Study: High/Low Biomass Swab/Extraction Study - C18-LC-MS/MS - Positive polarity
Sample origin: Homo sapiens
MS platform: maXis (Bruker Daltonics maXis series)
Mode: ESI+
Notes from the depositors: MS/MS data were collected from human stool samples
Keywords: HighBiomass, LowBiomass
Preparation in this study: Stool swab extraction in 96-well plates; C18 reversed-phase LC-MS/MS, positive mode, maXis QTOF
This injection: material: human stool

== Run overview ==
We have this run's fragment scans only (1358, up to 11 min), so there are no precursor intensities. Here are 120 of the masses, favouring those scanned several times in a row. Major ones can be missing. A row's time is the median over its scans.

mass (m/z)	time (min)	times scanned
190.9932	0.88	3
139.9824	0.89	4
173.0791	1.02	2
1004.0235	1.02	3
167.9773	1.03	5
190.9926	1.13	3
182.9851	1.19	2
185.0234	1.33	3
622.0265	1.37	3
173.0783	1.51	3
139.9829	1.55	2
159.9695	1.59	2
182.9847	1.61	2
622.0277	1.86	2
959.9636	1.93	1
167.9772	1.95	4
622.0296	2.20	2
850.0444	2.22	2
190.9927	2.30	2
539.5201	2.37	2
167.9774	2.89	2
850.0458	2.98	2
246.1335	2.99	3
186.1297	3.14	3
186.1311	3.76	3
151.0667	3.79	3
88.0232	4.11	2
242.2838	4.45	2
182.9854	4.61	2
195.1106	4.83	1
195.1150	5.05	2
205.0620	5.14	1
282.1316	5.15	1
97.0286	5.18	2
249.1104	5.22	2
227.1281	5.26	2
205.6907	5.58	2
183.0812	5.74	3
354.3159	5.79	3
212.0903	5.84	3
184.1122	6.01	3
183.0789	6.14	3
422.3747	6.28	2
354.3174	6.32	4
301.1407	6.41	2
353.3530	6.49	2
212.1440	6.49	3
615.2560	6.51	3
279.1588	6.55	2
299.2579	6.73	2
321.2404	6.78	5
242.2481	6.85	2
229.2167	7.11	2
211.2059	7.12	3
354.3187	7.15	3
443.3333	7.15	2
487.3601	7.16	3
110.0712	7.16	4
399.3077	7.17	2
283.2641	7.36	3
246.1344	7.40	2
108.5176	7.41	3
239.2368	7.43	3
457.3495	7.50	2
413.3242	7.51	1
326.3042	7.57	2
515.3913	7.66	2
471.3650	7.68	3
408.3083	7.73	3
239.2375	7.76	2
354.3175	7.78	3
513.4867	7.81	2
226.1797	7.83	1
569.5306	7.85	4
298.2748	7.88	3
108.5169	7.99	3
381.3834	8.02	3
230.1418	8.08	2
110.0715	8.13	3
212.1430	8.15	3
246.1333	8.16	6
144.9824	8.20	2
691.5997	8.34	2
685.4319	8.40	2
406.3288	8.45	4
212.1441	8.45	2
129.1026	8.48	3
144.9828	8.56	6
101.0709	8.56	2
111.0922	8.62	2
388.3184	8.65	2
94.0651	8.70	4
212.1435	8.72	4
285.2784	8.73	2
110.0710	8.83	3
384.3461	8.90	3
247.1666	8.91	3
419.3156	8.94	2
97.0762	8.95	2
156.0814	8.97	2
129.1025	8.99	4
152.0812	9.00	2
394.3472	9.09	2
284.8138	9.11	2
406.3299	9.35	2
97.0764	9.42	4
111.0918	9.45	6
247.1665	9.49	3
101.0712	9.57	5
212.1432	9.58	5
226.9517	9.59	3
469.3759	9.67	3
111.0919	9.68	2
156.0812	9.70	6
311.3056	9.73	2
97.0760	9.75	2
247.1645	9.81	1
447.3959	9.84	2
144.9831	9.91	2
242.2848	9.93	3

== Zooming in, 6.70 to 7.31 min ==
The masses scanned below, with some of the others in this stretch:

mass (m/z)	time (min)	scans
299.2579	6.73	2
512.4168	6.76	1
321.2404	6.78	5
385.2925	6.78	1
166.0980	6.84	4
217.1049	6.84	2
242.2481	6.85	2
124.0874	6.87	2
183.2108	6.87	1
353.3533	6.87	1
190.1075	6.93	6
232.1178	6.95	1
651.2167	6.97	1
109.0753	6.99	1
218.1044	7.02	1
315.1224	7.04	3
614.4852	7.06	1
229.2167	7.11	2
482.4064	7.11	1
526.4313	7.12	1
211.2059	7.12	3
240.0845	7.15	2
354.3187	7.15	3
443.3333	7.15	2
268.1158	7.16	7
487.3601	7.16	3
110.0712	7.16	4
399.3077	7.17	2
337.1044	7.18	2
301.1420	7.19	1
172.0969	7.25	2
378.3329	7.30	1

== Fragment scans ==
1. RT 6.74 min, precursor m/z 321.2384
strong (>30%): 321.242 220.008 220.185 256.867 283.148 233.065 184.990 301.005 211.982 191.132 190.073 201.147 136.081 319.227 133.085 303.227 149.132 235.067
Ion formula probably C18H34NaO3+. This ion alone may not settle the call. Much of the strong signal is not assigned to this ion.

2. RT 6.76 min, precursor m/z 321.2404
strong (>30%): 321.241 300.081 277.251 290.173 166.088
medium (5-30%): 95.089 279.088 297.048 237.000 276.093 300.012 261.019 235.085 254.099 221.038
Composition C18H34NaO3+; not identified further. This ion alone may not settle the call. Much of the strong signal is not assigned to this ion.

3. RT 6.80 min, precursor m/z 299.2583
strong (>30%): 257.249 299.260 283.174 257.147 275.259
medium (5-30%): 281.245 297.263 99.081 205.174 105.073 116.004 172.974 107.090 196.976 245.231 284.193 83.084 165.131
Composition C18H35O3+; not identified further. Much of the strong signal is not assigned to this ion.

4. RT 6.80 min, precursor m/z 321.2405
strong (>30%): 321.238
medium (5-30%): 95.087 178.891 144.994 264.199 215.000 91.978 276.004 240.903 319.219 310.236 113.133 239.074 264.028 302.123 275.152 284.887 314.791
Composition C18H34NaO3+; not identified further. This ion alone may not settle the call. Much of the strong signal is not assigned to this ion.

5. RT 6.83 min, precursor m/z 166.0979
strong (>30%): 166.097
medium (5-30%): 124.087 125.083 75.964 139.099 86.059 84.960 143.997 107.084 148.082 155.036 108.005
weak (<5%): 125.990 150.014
Ion formula probably C8H12N3O+. This scan alone may not settle the call.

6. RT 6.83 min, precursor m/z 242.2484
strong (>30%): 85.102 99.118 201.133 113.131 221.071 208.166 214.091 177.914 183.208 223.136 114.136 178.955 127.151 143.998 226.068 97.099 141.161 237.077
Ion formula probably C15H32NO+. Much of the strong signal is not assigned to this ion.

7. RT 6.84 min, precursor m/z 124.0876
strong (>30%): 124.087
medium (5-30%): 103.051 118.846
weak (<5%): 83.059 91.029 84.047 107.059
Ion formula probably C6H10N3+. This spectrum alone may not be enough to confirm it.

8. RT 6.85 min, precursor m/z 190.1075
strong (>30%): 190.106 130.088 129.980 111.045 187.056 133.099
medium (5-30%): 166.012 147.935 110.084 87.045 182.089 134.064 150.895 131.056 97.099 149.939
Ion formula probably C8H16NO4+.

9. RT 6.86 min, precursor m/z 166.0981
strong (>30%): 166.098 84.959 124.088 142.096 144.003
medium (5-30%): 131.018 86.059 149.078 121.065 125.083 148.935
Ion formula probably C8H12N3O+. This scan alone may not settle the call.

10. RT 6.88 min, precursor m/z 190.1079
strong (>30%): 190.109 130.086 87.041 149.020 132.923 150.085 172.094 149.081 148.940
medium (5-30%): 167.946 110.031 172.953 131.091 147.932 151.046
Ion formula probably C8H16NO4+.

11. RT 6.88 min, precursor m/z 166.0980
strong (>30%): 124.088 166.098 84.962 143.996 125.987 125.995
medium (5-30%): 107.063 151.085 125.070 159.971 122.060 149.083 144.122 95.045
Ion formula probably C8H12N3O+. This scan alone may not settle the call.

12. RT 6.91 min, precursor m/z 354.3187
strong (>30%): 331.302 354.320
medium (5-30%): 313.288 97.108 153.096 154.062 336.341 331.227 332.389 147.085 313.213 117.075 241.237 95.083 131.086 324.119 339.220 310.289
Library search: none. Formula: undetermined. Small ions: 131.086 C10H11+.

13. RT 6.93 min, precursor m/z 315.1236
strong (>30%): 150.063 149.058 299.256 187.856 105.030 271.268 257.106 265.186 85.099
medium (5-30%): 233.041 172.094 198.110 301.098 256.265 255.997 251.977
Ion formula probably C18H19O5+. This scan alone may not settle the call. Much of the strong signal is not assigned to this ion.

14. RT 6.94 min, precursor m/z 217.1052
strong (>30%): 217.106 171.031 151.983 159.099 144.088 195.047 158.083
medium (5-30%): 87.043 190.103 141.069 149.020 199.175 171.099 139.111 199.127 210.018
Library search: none. Formula: undetermined. Precursor loses CH2O2 to 171.099. Small ions: 87.043 C4H7O2+.

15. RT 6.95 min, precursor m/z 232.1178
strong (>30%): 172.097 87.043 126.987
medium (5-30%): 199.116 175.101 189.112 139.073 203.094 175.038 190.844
Ion formula probably C10H18NO5+. Estimated probability 0.65.
Peaks: 189.112 = C9H17O4+ loss of HNCO; 172.097 = C8H14NO3+ loss of C2H4O2; 87.043 = C4H7O2+ loss of C6H11NO3
Possible structures for C10H17NO5 [M+H]+ (probability): 2-[acetyl(2-acetyloxyethyl)amino]ethyl acetate, CC(=O)OCCN(CCOC(C)=O)C(C)=O, p=39%; other, p=61%

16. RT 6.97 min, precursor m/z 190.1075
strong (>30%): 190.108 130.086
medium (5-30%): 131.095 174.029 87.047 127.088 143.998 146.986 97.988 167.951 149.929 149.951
Ion formula probably C8H16NO4+.

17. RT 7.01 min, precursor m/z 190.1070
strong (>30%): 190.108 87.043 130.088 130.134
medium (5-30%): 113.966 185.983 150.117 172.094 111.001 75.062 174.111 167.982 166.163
Ion formula probably C8H16NO4+. This scan alone may not settle the call.

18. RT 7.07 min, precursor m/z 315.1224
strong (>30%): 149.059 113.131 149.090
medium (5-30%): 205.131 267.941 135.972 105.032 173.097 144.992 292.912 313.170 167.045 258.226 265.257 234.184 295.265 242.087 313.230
Ion formula probably C18H19O5+. This scan alone may not settle the call. Much of the strong signal is not assigned to this ion.

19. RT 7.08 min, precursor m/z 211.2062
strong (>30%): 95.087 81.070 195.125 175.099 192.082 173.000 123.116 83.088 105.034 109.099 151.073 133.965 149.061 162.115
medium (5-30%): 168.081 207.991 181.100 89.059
Composition C14H27O+; not identified further. This scan alone may not settle the call. Much of the strong signal is not assigned to this ion.

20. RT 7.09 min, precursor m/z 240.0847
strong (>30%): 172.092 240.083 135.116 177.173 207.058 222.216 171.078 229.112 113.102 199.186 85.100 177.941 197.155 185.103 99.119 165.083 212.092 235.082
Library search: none. Formula: undetermined. Small ions: 85.100 C6H13+.

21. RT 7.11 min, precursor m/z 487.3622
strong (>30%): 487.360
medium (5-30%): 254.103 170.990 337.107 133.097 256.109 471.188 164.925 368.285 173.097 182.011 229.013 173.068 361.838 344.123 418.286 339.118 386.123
Ion formula probably C25H52NaO7+. This ion alone may not settle the call.

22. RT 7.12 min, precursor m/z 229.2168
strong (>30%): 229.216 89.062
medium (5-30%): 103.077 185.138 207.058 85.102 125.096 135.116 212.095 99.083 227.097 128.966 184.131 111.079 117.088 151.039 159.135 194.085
Ion formula probably C14H29O2+. Much of the strong signal is not assigned to this ion.

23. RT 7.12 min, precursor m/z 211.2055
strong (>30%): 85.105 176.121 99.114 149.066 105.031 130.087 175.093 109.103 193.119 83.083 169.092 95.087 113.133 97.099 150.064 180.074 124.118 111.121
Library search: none. Formula: undetermined. Small ions: 113.133 C8H17+, 95.087 C7H11+.

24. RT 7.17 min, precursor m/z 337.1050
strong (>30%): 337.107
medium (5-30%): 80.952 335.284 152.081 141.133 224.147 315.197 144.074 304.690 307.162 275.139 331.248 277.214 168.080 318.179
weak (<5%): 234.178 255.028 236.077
Ion formula probably C18H18NaO5+. This ion alone may not settle the call.

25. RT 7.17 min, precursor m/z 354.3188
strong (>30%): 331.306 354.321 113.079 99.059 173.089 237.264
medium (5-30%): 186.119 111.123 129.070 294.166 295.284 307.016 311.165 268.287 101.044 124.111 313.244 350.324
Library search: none. Formula: undetermined. Small ions: 129.070 C10H9+.

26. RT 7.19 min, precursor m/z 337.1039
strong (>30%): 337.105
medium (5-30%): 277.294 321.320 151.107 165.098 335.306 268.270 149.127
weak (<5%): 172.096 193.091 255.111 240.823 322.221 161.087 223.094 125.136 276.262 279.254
Ion formula probably C18H18NaO5+. This ion alone may not settle the call.

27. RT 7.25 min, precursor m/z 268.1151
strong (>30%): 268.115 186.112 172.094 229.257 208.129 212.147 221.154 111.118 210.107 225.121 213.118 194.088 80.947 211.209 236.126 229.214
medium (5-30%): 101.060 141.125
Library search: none. Formula: undetermined. Small ions: 111.118 C8H15+.

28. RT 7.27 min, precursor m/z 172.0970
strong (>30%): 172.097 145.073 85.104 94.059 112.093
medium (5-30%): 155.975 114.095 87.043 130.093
Ion formula probably C8H14NO3+. This scan alone may not settle the call.

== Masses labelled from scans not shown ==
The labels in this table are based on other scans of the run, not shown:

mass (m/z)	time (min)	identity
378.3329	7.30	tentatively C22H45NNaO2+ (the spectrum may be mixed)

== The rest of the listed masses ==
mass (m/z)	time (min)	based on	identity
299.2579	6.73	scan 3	probably C18H35O3+ (the spectrum may be mixed)
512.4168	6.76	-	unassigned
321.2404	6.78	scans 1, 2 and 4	tentatively C18H34NaO3+ (the spectrum may be mixed)
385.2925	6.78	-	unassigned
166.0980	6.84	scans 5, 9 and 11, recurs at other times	tentatively C8H12N3O+ (perhaps background, or a peak's tail)
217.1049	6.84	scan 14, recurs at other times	unassigned (perhaps background, or a peak's tail)
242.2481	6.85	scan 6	tentatively C15H32NO+ (the spectrum may be mixed)
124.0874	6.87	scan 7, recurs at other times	tentatively C6H10N3+ (perhaps background, or a peak's tail)
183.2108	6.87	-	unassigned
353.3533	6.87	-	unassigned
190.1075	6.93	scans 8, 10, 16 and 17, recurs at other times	tentatively C8H16NO4+ (perhaps background, or a peak's tail)
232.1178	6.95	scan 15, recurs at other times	tentatively C10H18NO5+ (perhaps background, or a peak's tail)
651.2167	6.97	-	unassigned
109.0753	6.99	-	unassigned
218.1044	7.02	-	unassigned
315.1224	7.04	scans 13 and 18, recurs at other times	tentatively C18H19O5+ (the spectrum may be mixed) (perhaps background, or a peak's tail)
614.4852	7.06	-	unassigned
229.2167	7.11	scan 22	tentatively C14H29O2+ (the spectrum may be mixed)
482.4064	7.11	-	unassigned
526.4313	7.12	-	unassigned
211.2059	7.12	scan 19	probably C14H27O+ (the spectrum may be mixed)
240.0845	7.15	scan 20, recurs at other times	unassigned (perhaps background, or a peak's tail)
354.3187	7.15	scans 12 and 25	unassigned
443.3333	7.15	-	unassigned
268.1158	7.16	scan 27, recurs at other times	unassigned (perhaps background, or a peak's tail)
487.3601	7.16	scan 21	tentatively C25H52NaO7+
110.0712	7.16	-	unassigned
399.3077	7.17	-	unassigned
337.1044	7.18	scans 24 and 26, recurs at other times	tentatively C18H18NaO5+ (perhaps background, or a peak's tail)
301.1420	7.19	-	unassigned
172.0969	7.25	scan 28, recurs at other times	tentatively C8H14NO3+ (perhaps background, or a peak's tail)